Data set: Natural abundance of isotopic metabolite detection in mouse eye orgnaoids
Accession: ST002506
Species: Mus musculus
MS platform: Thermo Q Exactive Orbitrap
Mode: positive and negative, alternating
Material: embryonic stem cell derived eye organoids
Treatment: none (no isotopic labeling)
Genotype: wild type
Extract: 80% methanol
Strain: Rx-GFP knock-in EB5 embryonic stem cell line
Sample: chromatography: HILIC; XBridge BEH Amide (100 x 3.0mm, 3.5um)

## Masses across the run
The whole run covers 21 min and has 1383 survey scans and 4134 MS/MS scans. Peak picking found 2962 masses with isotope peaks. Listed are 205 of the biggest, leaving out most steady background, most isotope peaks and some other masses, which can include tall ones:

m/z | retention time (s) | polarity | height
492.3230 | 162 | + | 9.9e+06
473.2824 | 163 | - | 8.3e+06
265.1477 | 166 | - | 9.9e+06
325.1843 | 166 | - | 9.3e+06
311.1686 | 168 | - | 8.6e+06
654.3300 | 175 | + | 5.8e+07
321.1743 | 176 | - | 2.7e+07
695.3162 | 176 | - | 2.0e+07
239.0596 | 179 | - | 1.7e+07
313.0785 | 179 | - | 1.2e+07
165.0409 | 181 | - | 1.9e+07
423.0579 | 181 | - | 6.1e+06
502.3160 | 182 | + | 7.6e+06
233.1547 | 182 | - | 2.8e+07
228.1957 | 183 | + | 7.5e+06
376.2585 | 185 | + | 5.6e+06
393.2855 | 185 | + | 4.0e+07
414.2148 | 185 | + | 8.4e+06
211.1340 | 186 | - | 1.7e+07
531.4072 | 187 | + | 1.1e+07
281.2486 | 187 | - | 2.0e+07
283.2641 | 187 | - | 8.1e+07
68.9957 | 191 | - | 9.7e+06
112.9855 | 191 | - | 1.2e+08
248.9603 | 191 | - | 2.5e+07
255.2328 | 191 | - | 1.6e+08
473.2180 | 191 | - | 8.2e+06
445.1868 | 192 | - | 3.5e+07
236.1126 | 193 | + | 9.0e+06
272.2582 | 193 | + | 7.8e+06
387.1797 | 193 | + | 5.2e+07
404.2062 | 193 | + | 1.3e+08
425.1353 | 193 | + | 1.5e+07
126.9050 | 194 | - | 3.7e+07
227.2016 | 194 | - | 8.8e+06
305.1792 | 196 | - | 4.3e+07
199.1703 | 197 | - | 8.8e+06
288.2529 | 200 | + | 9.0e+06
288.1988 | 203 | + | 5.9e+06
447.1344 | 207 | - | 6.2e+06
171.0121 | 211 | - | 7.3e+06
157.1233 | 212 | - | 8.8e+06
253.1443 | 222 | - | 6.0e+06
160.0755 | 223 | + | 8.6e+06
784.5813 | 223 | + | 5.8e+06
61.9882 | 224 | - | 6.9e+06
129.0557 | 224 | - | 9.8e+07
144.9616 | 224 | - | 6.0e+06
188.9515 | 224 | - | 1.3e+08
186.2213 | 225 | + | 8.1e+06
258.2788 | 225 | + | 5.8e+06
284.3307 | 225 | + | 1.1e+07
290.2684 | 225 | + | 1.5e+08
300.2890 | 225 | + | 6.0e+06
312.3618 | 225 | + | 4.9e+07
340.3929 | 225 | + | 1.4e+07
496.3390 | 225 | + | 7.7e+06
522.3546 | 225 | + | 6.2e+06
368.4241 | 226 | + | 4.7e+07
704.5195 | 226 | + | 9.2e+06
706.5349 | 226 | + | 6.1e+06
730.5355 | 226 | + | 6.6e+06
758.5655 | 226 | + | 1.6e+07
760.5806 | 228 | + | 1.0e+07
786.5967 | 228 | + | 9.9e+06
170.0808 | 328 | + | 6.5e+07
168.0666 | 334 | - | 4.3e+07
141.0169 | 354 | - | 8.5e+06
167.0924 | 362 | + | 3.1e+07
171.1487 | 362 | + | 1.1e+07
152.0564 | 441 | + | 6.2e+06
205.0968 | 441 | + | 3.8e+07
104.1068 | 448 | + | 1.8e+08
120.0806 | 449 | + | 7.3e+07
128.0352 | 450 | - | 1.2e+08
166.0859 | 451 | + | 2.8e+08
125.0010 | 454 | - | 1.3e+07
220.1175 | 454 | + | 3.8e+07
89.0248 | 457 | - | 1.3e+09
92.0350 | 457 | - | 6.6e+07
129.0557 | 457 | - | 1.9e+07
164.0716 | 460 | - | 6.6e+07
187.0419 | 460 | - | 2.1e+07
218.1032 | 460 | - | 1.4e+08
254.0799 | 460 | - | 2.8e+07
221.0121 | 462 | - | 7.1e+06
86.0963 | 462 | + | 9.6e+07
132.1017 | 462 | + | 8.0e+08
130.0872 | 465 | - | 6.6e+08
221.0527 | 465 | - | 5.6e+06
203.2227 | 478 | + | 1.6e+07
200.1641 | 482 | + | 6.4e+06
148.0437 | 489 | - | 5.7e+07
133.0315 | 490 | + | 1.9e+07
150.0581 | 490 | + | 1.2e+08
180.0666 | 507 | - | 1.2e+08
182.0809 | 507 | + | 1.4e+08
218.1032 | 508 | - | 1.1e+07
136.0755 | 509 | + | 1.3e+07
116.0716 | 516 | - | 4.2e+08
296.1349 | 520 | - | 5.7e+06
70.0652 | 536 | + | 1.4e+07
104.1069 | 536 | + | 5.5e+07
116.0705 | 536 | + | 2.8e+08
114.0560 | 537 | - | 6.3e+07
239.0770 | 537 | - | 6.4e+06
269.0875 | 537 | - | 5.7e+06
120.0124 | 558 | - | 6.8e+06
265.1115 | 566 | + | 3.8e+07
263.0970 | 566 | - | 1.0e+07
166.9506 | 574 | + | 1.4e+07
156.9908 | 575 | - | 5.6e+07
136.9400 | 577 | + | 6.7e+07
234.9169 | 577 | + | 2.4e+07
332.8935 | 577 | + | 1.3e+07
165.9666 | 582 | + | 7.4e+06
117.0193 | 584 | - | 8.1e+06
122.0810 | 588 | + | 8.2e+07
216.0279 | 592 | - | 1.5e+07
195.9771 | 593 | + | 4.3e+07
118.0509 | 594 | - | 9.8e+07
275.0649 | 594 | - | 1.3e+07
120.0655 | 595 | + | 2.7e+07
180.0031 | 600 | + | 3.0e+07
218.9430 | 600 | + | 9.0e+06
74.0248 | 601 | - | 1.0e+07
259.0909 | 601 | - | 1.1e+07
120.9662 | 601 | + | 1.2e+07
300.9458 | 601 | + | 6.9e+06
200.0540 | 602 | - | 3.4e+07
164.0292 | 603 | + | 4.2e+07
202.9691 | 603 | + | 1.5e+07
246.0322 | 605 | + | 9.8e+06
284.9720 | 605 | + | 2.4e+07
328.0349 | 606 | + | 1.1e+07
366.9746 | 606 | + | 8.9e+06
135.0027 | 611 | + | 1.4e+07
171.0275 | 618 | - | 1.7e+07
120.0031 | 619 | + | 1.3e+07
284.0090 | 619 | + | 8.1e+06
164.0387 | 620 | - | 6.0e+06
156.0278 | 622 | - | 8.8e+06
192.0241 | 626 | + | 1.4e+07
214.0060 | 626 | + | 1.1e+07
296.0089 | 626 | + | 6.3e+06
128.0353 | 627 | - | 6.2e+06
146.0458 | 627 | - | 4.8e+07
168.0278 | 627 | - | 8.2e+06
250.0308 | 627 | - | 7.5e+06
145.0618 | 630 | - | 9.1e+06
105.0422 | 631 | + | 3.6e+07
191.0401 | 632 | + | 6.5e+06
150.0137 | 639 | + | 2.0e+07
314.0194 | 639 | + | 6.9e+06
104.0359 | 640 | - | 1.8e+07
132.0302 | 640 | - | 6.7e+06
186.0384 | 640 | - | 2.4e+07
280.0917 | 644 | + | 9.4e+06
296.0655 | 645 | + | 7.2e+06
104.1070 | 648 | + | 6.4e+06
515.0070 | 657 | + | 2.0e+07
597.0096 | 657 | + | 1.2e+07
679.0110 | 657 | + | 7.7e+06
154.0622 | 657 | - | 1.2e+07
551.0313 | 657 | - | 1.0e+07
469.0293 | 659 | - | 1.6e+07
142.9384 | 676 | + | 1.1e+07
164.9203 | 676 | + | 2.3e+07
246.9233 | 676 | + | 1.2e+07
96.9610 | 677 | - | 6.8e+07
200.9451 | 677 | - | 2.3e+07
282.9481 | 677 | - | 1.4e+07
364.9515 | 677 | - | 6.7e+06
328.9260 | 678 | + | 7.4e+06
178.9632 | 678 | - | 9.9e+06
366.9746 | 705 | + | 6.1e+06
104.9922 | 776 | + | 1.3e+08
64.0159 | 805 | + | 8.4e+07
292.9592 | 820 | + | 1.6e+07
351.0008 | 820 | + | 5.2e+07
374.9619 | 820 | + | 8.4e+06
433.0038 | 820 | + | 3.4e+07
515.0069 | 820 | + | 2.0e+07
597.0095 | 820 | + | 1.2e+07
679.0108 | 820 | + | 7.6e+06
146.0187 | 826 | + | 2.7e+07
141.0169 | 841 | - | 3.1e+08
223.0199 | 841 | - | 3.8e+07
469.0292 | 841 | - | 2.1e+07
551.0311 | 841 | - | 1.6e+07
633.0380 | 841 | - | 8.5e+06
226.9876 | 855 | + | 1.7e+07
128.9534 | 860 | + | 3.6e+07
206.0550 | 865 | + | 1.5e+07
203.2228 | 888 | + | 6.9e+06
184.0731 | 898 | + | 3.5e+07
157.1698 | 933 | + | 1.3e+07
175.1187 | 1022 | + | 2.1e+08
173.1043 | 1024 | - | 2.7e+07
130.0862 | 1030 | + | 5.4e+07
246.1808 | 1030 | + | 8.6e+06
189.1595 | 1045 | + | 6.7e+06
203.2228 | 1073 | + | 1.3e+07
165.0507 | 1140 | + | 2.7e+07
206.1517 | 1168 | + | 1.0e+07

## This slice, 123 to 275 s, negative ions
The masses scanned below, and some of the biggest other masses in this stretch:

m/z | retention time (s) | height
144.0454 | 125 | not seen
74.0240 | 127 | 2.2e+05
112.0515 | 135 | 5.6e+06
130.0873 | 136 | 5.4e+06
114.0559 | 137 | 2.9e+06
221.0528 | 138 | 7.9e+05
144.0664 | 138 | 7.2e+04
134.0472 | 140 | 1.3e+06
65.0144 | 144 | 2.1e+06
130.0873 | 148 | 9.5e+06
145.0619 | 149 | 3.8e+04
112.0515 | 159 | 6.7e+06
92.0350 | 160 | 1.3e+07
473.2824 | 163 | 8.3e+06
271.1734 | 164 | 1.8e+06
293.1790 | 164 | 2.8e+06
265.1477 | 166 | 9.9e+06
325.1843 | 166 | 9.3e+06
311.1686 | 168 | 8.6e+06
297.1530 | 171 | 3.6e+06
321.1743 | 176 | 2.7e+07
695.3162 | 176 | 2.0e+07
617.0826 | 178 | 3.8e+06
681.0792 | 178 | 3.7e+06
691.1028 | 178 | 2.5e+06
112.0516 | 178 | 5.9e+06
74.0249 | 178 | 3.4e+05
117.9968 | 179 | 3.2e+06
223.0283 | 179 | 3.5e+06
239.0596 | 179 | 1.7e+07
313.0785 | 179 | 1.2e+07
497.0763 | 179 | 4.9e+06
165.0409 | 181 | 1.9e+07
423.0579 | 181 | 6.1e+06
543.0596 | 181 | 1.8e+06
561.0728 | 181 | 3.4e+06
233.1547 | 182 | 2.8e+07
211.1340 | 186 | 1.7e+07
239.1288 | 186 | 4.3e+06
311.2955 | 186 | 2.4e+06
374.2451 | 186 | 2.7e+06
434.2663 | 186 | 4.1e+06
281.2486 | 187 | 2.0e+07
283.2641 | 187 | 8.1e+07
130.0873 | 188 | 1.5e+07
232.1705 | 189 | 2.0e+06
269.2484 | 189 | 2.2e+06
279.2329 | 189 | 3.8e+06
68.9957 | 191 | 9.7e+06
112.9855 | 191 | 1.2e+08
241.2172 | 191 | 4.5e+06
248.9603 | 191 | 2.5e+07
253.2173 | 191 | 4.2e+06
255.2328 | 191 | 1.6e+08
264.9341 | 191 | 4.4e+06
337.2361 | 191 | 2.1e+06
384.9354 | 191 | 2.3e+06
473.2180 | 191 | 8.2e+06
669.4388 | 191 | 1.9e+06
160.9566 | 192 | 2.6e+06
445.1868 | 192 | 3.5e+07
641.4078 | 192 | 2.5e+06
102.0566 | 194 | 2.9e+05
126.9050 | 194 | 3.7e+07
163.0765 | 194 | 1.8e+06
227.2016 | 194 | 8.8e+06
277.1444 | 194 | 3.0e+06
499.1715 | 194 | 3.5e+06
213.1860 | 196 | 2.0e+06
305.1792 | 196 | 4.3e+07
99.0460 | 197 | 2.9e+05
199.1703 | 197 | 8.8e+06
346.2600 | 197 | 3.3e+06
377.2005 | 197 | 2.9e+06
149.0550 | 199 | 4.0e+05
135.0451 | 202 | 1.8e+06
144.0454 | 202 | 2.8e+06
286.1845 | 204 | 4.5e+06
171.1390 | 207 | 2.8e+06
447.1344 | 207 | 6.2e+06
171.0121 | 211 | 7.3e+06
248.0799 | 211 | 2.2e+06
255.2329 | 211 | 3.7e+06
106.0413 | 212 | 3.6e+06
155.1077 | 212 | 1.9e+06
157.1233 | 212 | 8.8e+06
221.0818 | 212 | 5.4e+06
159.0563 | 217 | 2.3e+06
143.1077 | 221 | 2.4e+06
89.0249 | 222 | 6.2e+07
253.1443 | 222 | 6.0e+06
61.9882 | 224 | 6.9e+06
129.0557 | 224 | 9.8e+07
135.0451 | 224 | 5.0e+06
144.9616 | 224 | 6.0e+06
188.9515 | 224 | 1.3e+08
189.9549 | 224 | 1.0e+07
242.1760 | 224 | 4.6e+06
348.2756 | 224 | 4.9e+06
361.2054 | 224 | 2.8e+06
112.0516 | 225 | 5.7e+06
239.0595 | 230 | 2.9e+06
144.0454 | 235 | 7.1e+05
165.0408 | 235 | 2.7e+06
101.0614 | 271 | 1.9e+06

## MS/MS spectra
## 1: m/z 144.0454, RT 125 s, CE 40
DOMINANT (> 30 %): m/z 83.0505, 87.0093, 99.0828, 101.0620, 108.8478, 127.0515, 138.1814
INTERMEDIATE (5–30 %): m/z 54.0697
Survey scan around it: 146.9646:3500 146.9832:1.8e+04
C9H6NO-; most likely C9H7NO as [M-H]-. No structure assigned. Some main peaks are unassigned, so the spectrum may be mixed.

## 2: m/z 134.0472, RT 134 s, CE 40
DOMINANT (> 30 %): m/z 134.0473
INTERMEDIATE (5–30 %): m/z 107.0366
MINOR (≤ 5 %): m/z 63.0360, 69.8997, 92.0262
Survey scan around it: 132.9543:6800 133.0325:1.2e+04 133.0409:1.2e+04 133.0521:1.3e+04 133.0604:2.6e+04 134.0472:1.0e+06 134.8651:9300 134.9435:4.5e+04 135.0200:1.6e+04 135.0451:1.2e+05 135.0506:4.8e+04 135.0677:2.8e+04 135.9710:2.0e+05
Ion formula C5H4N5-; adduct and structure open. Estimated probability 1.00.
Peaks: m/z 92.0262 C4H2N3-; m/z 107.0366 C4H3N4-; m/z 134.0473 C5H4N5- precursor

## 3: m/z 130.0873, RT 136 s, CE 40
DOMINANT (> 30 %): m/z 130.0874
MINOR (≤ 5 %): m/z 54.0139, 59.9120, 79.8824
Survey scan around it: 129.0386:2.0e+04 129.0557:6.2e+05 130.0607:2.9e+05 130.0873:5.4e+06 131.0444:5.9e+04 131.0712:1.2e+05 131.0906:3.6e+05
Ion formula C6H12NO2-; adduct and structure open.

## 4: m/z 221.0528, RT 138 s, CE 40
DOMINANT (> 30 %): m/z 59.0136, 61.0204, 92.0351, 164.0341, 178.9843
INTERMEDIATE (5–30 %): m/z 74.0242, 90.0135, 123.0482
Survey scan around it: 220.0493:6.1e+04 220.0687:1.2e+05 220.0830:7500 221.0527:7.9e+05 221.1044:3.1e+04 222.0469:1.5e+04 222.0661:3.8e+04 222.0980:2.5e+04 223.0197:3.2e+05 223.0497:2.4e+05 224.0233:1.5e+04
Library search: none. No confident formula. By mass alone: 74.0242 C2H4NO2-, 59.0136 C2H3O2-. Possible markers: 74.0242 (glycinate).

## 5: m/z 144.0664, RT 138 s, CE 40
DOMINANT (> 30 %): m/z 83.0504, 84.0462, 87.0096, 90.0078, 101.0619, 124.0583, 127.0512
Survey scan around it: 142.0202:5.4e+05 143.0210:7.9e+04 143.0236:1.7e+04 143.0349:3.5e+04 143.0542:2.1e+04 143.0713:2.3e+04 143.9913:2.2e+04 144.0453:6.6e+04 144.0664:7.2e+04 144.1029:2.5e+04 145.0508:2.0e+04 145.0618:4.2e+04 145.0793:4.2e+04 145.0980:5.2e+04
Ion formula probably C6H10NO3-. The spectrum may be mixed.

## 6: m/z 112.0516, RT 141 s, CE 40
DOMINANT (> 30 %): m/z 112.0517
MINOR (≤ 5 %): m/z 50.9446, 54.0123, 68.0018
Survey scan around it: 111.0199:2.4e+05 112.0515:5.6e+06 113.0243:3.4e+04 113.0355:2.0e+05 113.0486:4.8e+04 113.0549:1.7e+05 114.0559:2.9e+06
C4H6N3O-; most likely C4H7N3O as [M-H]-. No structure assigned. Estimated probability 0.89.
Peaks: m/z 68.0018 C2N2O-•; m/z 112.0517 C4H6N3O- precursor

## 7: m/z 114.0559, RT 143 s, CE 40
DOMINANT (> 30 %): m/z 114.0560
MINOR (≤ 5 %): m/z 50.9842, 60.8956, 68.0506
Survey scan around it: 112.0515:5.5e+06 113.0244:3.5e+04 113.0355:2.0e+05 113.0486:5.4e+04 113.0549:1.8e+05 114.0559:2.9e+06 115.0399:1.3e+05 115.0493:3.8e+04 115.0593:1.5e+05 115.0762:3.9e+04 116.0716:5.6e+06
Ion formula C5H8NO2-; adduct and structure open.

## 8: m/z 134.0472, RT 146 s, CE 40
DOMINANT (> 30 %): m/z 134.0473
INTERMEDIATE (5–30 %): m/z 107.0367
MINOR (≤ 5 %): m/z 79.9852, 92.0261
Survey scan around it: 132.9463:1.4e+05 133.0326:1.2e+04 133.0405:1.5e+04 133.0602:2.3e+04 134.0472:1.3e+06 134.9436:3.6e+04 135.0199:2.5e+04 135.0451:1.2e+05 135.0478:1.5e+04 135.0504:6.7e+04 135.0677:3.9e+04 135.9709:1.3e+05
Ion formula C5H4N5-; adduct and structure open. Estimated probability 1.00.
Peaks: m/z 92.0261 C4H2N3-; m/z 107.0367 C4H3N4-; m/z 134.0473 C5H4N5- precursor

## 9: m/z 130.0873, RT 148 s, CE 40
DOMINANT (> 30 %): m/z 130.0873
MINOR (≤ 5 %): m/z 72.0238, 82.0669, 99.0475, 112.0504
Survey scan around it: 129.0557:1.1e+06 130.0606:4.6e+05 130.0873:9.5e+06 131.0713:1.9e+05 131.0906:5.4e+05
Ion formula C6H12NO2-; adduct and structure open.

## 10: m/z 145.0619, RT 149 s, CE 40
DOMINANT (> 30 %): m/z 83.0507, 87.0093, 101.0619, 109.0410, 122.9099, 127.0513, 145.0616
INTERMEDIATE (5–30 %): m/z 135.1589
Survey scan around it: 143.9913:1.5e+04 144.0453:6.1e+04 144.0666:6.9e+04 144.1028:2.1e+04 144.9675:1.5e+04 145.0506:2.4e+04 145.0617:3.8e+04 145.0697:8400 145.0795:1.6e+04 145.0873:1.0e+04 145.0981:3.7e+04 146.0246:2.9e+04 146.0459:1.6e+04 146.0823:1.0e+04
C5H9N2O3-; most likely C5H10N2O3 as [M-H]-. No structure assigned. Estimated probability 0.95.
Possible structures for C5H10N2O3 [M-H]- (probability): 47% Glutamine, NC(=O)CCC(N)C(=O)O; 53% none of these
Peaks: m/z 87.0093 C3H3O3-; m/z 109.0410 C5H5N2O-; m/z 127.0513 C5H7N2O2-; m/z 145.0616 C5H9N2O3- precursor

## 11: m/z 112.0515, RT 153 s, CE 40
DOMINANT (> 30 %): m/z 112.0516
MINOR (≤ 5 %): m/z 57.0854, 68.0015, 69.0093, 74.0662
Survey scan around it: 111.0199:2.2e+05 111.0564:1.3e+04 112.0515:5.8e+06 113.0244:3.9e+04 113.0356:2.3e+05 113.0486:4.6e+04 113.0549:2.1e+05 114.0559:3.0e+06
C4H6N3O-; most likely C4H7N3O as [M-H]-. No structure assigned. Estimated probability 0.91.
Peaks: m/z 68.0015 C2N2O-•; m/z 69.0093 C2HN2O-; m/z 112.0516 C4H6N3O- precursor

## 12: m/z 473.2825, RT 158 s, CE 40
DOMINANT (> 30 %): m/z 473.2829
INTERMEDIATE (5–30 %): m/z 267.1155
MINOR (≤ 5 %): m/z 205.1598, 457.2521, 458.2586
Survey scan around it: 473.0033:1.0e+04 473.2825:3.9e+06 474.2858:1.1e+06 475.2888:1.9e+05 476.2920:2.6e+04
Ion formula C28H42O4P-; adduct and structure open. Estimated probability 0.98.
Peaks: m/z 205.1598 C14H21O-; m/z 267.1155 C14H20O3P-; m/z 457.2521 C27H38O4P-; m/z 458.2586 C27H39O4P-•; m/z 473.2829 C28H42O4P- precursor

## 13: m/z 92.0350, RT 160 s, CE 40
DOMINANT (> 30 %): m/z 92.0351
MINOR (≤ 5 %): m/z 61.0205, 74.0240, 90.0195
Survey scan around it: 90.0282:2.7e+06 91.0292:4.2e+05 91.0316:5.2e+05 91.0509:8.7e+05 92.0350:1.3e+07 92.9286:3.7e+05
Ion formula probably C2H6NO3-. Another ion of the same compound would help confirm this. Estimated probability 0.53.
Peaks: m/z 74.0240 C2H4NO2-; m/z 92.0351 C2H6NO3- precursor

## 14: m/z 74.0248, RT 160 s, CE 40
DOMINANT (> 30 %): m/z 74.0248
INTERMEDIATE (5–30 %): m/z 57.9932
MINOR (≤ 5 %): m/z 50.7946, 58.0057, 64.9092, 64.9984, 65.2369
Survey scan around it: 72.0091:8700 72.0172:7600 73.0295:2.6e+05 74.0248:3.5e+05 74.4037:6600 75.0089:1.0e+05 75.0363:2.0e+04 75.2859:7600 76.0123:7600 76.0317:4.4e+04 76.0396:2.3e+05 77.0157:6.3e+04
Tentatively Acetohydroxamic acid, CC(=O)NO (C2H5NO2, [M-H]-). Estimated probability 0.60. Class: Carboxylic acids and derivatives.
Possible structures for C2H5NO2 [M-H]- (probability): 60% Acetohydroxamic acid, CC(=O)NO; 7% Glycine, NCC(=O)O; 4% 1-(hydroxyamino)ethenol, C=C(O)NO; 29% none of these
Peaks: m/z 57.9932 CNO2-; m/z 74.0248 C2H4NO2- precursor

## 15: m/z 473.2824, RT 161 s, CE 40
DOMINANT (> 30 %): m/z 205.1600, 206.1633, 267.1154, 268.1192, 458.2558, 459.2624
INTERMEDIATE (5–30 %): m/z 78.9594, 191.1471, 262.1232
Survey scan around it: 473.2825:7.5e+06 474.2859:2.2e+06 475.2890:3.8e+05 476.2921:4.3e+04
Ion formula C28H42O4P-; adduct and structure open. This scan alone may not settle the call.

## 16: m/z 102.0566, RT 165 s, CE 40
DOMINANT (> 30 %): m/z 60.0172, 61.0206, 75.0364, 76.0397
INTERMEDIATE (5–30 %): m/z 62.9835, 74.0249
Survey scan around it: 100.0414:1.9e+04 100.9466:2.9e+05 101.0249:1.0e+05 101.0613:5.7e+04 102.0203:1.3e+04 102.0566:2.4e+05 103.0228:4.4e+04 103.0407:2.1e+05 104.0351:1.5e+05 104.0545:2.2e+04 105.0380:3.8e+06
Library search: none. No confident formula. Losses from the precursor: C2H4 to 74.0249. By mass alone: 74.0249 C2H4NO2-. Possible markers: 74.0249 (glycinate).

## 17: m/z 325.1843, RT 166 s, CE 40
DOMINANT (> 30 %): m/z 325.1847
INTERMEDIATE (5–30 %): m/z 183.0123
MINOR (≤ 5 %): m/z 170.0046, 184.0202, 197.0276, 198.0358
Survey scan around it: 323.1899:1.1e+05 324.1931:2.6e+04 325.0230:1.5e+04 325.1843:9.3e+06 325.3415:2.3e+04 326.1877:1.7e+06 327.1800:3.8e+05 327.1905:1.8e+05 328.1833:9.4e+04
C18H29O3S-; most likely C18H30O3S as [M-H]-. No structure assigned. Estimated probability 1.00. Class: Benzene and substituted derivatives.
Possible structures for C18H30O3S [M-H]- (probability): 17% 4-dodecan-3-ylbenzenesulfonic acid, CCCCCCCCCC(CC)c1ccc(S(=O)(=O)O)cc1; 12% 4-dodecan-6-ylbenzenesulfonic acid, CCCCCCC(CCCCC)c1ccc(S(=O)(=O)O)cc1; 6% 4-dodecan-2-ylbenzenesulfonic acid, CCCCCCCCCCC(C)c1ccc(S(=O)(=O)O)cc1; 5% Dodecylbenzenesulfonic acid, CCCCCCCCCCCCc1ccc(S(=O)(=O)O)cc1; 60% none of these
Peaks: m/z 183.0123 C8H7O3S-; m/z 184.0202 C8H8O3S-•; m/z 197.0276 C9H9O3S-; m/z 325.1847 C18H29O3S- precursor

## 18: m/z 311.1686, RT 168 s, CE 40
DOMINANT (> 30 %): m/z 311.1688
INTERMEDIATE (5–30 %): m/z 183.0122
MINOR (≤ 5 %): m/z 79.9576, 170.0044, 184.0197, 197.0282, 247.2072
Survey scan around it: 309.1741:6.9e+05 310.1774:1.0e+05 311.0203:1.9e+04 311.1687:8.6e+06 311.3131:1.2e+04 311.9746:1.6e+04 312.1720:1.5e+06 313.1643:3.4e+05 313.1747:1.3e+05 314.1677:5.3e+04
C17H27O3S-; most likely C17H28O3S as [M-H]-. No structure assigned. Estimated probability 0.99. Class: Benzene and substituted derivatives.
Possible structures for C17H28O3S [M-H]- (probability): 13% 4-undecan-3-ylbenzenesulfonic acid, CCCCCCCCC(CC)c1ccc(S(=O)(=O)O)cc1; 11% 4-undecan-6-ylbenzenesulfonic acid, CCCCCC(CCCCC)c1ccc(S(=O)(=O)O)cc1; 7% C11-LAS, CCCCCCC(CCCC)c1ccc(S(=O)(=O)O)cc1; 7% 4-undecan-2-ylbenzenesulfonic acid, CCCCCCCCCC(C)c1ccc(S(=O)(=O)O)cc1; 62% none of these
Peaks: m/z 183.0122 C8H7O3S-; m/z 184.0197 C8H8O3S-•; m/z 197.0282 C9H9O3S-; m/z 311.1688 C17H27O3S- precursor

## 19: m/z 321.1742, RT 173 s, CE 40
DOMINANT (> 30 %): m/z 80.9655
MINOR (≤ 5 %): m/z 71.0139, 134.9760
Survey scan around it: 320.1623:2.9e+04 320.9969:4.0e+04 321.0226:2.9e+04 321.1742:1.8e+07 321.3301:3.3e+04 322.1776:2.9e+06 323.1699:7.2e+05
C15H29O5S-; most likely C15H30O5S as [M-H]-. No structure assigned. Estimated probability 1.00. Class: Fatty Acyls.
Possible structures for C15H30O5S [M-H]- (probability): 48% 3-dodecoxy-3-oxopropane-1-sulfonic acid, CCCCCCCCCCCCOC(=O)CCS(=O)(=O)O; 52% none of these
Peaks: m/z 71.0139 C3H3O2-; m/z 80.9655 HO3S-

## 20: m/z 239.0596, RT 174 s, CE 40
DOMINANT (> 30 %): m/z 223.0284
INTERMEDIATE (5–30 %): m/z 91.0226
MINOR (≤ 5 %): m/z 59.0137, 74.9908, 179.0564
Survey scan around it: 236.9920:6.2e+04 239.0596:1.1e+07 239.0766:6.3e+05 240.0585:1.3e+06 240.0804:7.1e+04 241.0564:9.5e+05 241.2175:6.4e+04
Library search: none. Candidate ion formulas, none certain: C8H15O6S-, score 0.89. Top candidate: [M-H]- of C8H16O6S. Under C8H15O6S-: fragments: 223.0284 C7H11O6S-, 91.0226 C3H7OS-.

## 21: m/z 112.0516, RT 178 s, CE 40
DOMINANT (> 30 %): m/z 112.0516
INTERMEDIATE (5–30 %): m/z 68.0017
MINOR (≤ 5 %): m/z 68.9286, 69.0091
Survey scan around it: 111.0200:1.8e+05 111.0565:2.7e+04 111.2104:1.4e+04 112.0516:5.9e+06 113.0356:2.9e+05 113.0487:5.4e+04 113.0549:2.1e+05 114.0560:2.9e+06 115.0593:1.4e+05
C4H6N3O-; most likely C4H7N3O as [M-H]-. No structure assigned. Estimated probability 0.92.
Peaks: m/z 68.0017 C2N2O-•; m/z 69.0091 C2HN2O-; m/z 112.0516 C4H6N3O- precursor

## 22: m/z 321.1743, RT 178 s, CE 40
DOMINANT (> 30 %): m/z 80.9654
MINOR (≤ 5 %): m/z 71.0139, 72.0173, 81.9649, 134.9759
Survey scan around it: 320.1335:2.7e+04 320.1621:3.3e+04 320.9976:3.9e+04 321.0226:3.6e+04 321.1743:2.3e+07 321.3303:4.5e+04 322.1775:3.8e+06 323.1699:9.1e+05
C15H29O5S-; most likely C15H30O5S as [M-H]-. No structure assigned. Estimated probability 1.00. Class: Fatty Acyls.
Possible structures for C15H30O5S [M-H]- (probability): 48% 3-dodecoxy-3-oxopropane-1-sulfonic acid, CCCCCCCCCCCCOC(=O)CCS(=O)(=O)O; 52% none of these
Peaks: m/z 80.9654 HO3S-

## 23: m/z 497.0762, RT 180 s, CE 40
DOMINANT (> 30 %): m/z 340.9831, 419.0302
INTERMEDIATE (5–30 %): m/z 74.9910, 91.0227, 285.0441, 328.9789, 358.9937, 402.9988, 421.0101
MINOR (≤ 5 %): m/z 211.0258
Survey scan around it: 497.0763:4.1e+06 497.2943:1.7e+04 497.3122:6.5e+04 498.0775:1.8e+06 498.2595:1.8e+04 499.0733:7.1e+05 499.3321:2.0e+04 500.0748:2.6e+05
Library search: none. Candidate ion formulas, none certain: C22H17N4O8S-, score 0.13. Losses from the precursor: C6H6 to 419.0302.

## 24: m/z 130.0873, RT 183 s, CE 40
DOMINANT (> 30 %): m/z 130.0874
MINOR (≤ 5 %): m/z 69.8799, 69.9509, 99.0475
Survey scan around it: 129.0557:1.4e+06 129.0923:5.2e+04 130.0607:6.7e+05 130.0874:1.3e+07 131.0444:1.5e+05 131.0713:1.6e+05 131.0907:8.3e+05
Ion formula C6H12NO2-; adduct and structure open.

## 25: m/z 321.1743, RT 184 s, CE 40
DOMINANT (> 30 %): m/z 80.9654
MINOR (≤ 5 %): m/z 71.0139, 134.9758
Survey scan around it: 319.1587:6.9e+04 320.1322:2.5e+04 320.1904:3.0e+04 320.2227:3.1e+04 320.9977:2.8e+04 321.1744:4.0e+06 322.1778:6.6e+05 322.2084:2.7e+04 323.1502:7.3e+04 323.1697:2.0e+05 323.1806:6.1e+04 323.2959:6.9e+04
C15H29O5S-; most likely C15H30O5S as [M-H]-. No structure assigned. Estimated probability 1.00. Class: Fatty Acyls.
Possible structures for C15H30O5S [M-H]- (probability): 48% 3-dodecoxy-3-oxopropane-1-sulfonic acid, CCCCCCCCCCCCOC(=O)CCS(=O)(=O)O; 52% none of these
Peaks: m/z 80.9654 HO3S-

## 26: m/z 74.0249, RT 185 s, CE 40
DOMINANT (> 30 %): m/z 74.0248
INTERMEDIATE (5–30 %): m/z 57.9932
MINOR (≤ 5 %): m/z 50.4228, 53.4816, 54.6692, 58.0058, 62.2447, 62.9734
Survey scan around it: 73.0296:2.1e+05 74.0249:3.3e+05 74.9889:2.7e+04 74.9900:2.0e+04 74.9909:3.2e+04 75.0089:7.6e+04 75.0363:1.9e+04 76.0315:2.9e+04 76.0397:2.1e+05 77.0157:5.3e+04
Tentatively Acetohydroxamic acid, CC(=O)NO (C2H5NO2, [M-H]-). Estimated probability 0.51.
Possible structures for C2H5NO2 [M-H]- (probability): 51% Acetohydroxamic acid, CC(=O)NO; 49% none of these
Peaks: m/z 57.9932 CNO2-; m/z 74.0248 C2H4NO2- precursor

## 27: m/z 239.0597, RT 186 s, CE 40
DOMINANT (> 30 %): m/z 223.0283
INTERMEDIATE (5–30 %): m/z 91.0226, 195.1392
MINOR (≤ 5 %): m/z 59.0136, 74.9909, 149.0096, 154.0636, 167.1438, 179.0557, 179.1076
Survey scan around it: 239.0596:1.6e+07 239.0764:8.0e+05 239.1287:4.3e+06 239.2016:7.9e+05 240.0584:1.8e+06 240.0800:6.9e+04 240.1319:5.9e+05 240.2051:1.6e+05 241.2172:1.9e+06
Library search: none. Candidate ion formulas, none certain: C8H15O6S-, score 0.65. Top candidate: [M-H]- of C8H16O6S. Under C8H15O6S-: peaks explained: 223.0283 C7H11O6S-, 91.0226 C3H7OS-.

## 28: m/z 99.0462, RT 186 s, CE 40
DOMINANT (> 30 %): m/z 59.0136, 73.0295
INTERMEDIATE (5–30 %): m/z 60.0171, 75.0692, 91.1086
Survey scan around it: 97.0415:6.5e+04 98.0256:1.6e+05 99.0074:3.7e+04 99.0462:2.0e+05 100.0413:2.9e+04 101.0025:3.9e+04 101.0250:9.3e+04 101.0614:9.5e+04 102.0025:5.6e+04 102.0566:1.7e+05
Ion formula probably C5H7O2-. Estimated probability 0.72.
Peaks: m/z 59.0136 C2H3O2-; m/z 73.0295 C3H5O2-

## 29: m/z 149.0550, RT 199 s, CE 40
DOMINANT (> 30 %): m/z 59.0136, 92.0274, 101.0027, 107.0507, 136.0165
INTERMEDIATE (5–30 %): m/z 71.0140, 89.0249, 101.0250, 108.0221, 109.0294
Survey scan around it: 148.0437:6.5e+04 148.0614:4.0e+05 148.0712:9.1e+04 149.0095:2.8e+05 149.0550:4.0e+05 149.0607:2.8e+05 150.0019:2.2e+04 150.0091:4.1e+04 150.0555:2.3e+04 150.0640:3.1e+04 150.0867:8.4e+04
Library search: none. No confident formula. By mass alone: 71.0140 C3H3O2-, 59.0136 C2H3O2-. The spectrum may be mixed.

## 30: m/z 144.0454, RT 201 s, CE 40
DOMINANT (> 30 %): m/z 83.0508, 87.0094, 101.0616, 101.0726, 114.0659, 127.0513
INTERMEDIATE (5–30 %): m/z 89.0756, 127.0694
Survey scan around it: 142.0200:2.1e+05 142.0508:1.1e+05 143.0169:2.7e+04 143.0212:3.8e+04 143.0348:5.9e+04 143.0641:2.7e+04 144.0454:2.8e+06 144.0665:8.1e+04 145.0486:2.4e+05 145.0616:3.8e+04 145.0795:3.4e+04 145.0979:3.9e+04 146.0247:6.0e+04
Ion formula probably C9H6NO-. Some main peaks are unassigned, so the spectrum may be mixed.

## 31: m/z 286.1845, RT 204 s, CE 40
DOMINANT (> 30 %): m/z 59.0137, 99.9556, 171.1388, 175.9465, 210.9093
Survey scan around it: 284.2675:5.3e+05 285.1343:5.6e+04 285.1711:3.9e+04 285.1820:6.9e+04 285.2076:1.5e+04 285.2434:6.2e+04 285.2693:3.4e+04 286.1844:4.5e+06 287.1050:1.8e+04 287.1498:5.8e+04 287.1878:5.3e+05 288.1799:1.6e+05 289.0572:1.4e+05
Ion formula probably C15H28NO2S-.

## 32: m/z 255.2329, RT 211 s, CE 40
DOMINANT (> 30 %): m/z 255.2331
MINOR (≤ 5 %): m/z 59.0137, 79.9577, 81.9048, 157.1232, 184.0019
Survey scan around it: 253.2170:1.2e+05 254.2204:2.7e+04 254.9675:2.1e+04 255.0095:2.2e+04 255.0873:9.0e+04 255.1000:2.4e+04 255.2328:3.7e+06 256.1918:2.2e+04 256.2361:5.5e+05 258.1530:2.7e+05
Ion formula C16H31O2-; adduct and structure open. Estimated probability 0.95.
Possible structures for C16H32O2 [M-H]- (probability): 11% heptyl nonanoate, CCCCCCCCC(=O)OCCCCCCC; 89% none of these
Peaks: m/z 59.0137 C2H3O2-; m/z 157.1232 C9H17O2-; m/z 255.2331 C16H31O2- precursor

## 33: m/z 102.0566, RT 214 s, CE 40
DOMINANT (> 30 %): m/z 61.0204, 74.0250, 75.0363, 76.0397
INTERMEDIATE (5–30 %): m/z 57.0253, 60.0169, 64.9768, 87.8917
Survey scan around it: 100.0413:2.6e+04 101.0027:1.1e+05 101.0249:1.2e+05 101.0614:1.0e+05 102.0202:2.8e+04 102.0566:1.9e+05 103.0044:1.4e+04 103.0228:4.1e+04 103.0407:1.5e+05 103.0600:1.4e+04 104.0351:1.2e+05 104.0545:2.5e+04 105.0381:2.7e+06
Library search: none. No confident formula. Losses from the precursor: C2H4 to 74.0250. By mass alone: 74.0250 C2H4NO2-. Possible markers: 74.0250 (glycinate).

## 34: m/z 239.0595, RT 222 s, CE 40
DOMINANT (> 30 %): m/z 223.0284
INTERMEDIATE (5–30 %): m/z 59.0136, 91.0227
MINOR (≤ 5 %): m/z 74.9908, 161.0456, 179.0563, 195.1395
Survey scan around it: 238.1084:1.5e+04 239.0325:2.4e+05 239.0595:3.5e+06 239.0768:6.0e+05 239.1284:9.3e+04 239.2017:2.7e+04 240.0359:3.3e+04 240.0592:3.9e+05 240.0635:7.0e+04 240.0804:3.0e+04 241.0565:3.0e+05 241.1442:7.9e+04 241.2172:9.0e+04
Formula only (level 4): C8H16O6S, [M-H]-.
Peaks: m/z 59.0136 C2H3O2-; m/z 91.0227 C3H7OS-; m/z 223.0284 C7H11O6S-

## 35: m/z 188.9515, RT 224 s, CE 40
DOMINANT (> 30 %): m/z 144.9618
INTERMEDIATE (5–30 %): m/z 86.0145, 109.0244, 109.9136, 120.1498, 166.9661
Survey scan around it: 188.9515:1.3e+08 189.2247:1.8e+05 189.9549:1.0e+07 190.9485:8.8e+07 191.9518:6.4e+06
C7H3Cl2O2-; most likely C7H4Cl2O2 as [M-H]-. No structure assigned. Estimated probability 1.00. Class: Benzene and substituted derivatives.
Possible structures for C7H4Cl2O2 [M-H]- (probability): 46% 2,4-Dichlorobenzoic acid, O=C(O)c1ccc(Cl)cc1Cl; 11% 2,5-dichlorobenzoic acid, O=C(O)c1cc(Cl)ccc1Cl; 10% 3,4-dichlorobenzoic acid, O=C(O)c1ccc(Cl)c(Cl)c1; 33% none of these
Peaks: m/z 144.9618 C6H3Cl2-

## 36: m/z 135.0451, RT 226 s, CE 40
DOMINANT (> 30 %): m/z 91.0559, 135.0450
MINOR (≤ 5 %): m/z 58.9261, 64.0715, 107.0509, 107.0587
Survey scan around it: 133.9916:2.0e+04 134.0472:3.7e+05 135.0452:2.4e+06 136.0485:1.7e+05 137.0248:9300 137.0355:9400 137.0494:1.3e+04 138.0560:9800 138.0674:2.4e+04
C8H7O2-; most likely C8H8O2 as [M-H]-. No structure assigned. Estimated probability 0.78.
Possible structures for C8H8O2 [M-H]- (probability): 27% 4-Methylbenzoic acid, Cc1ccc(C(=O)O)cc1; 10% o-Toluic acid, Cc1ccccc1C(=O)O; 63% none of these
Peaks: m/z 91.0559 C7H7-; m/z 135.0450 C8H7O2- precursor

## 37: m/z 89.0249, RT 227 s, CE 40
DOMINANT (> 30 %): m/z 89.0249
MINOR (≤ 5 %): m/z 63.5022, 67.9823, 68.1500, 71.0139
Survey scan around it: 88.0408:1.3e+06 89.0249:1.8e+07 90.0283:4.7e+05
C3H5O3-; most likely C3H6O3 as [M-H]-. No structure assigned.

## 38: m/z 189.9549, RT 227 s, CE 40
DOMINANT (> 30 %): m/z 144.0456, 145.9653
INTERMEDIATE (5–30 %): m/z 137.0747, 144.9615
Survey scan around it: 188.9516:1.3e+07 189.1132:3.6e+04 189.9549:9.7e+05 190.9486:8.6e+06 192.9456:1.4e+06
Ion formula C7H3Cl2O2-; adduct and structure open. The selected precursor is its M+1 isotope peak.

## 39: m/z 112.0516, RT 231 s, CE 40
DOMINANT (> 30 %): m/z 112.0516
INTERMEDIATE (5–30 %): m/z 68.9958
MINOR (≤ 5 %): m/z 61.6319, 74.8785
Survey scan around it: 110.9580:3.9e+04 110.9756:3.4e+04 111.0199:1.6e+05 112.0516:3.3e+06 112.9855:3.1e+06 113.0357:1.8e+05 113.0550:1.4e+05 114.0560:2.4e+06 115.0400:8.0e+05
Ion formula probably C4H6N3O-. This scan alone may not settle the call.

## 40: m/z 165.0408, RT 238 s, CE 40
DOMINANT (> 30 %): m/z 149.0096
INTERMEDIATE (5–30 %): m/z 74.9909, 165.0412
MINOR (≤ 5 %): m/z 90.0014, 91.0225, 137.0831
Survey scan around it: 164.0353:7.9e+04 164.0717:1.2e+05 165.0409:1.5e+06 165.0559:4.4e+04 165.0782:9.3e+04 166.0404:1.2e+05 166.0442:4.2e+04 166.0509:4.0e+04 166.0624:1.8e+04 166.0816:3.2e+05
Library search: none. Candidate ion formulas, none certain: C6H13OS2-, score 0.40.

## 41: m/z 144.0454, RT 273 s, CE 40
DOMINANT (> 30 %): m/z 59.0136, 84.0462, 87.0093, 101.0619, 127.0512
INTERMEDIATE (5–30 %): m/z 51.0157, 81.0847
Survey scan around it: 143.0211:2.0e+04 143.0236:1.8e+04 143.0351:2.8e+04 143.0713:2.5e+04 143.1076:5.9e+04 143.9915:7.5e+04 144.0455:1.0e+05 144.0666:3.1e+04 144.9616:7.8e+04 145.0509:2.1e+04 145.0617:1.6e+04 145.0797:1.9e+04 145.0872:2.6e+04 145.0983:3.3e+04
Ion formula probably C9H6NO-. Some main peaks are unassigned, so the spectrum may be mixed. The spectrum may be mixed.

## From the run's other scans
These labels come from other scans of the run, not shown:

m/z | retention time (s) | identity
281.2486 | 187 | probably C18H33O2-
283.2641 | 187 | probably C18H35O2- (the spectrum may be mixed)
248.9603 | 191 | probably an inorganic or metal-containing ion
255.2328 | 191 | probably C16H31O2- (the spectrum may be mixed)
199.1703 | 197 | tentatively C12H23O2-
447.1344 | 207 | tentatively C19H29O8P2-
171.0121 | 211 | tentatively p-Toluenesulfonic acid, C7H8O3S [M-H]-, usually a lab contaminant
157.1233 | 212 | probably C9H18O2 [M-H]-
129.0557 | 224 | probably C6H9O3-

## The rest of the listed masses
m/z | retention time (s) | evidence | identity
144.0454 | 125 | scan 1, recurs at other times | probably C9H7NO [M-H]- (the spectrum may be mixed) (not in the survey scan, so doubtful) (perhaps background, or a peak's tail)
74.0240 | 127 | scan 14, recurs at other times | tentatively Acetohydroxamic acid, C2H5NO2 [M-H]- (perhaps background, or a peak's tail)
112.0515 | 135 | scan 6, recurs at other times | probably C4H7N3O [M-H]- (perhaps background, or a peak's tail)
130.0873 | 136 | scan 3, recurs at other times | probably C6H12NO2- (perhaps background, or a peak's tail)
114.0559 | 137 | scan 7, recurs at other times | probably C5H8NO2- (perhaps background, or a peak's tail)
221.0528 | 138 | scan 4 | unlabelled
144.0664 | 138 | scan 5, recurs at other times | tentatively C6H10NO3- (the spectrum may be mixed) (perhaps background, or a peak's tail)
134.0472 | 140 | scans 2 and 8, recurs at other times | C5H4N5- (perhaps background, or a peak's tail)
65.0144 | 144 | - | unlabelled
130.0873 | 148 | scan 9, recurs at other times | probably C6H12NO2- (perhaps background, or a peak's tail)
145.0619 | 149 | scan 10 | probably C5H10N2O3 [M-H]-
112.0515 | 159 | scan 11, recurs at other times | probably C4H7N3O [M-H]- (perhaps background, or a peak's tail)
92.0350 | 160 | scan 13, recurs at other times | tentatively C2H6NO3- (perhaps background, or a peak's tail)
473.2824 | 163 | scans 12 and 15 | C28H42O4P-
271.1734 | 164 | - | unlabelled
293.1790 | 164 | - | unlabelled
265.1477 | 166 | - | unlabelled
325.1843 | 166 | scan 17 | probably C18H30O3S [M-H]-
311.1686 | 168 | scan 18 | probably C17H28O3S [M-H]-
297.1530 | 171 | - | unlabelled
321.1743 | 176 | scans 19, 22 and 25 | probably C15H30O5S [M-H]-
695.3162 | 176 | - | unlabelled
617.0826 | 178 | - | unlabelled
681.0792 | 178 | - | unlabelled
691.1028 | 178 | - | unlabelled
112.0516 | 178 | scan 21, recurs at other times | probably C4H7N3O [M-H]- (perhaps background, or a peak's tail)
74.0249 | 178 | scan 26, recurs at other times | tentatively Acetohydroxamic acid, C2H5NO2 [M-H]- (perhaps background, or a peak's tail)
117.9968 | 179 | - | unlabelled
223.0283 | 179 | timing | probably an in-source fragment of the molecule that gives 239.0596 (C8H16O6S)
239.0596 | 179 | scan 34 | probably C8H16O6S [M-H]-
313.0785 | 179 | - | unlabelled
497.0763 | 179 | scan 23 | unlabelled
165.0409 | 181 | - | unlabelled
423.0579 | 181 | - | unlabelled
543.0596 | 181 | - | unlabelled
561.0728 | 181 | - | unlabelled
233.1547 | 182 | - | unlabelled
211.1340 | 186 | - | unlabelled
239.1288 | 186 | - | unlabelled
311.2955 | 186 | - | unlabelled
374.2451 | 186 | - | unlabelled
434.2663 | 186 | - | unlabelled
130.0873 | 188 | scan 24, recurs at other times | probably C6H12NO2- (perhaps background, or a peak's tail)
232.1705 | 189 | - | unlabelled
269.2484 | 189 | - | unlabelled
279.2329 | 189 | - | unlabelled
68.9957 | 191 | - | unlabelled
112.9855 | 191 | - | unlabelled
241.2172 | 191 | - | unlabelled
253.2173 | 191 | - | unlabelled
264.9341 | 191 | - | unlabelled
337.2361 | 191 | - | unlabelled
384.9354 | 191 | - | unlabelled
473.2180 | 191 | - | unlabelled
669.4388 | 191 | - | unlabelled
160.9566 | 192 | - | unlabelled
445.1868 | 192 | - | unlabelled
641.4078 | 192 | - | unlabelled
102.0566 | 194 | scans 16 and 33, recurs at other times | unlabelled (perhaps background, or a peak's tail)
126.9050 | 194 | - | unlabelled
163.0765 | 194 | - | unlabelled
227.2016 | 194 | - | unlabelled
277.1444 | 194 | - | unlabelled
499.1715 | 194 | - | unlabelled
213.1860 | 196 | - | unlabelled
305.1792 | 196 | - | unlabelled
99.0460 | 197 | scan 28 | tentatively C5H7O2-
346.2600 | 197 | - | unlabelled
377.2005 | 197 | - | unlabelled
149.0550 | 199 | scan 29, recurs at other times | unlabelled (perhaps background, or a peak's tail)
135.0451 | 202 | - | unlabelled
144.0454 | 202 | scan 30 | tentatively C9H6NO- (the spectrum may be mixed)
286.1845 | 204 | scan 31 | tentatively C15H28NO2S-
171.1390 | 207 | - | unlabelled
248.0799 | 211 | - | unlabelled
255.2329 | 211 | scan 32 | C16H31O2-
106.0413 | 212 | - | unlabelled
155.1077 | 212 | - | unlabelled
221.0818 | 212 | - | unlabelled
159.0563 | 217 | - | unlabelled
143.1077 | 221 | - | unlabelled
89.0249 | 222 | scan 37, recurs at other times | probably C3H6O3 [M-H]- (perhaps background, or a peak's tail)
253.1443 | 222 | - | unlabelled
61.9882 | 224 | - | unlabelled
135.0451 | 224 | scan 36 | probably C8H8O2 [M-H]-
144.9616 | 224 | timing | probably an in-source fragment of the molecule that gives 188.9515 (C7H4Cl2O2)
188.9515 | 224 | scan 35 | probably C7H4Cl2O2 [M-H]-
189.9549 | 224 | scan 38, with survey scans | probably an isotope peak of 188.9515
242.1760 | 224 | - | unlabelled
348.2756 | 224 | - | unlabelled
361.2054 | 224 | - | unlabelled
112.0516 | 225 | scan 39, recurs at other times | tentatively C4H6N3O- (perhaps background, or a peak's tail)
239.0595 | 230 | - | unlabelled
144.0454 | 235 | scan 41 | tentatively C9H6NO- (the spectrum may be mixed)
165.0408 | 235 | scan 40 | unlabelled
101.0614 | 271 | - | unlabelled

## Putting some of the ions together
- At 179 s, 2 masses probably come from one molecule, C8H16O6S: 239.0596 [M-H]- and 223.0283 fragment.
- At 224 s, 2 masses probably come from one molecule, C7H4Cl2O2: 188.9515 [M-H]- and 144.9616 fragment.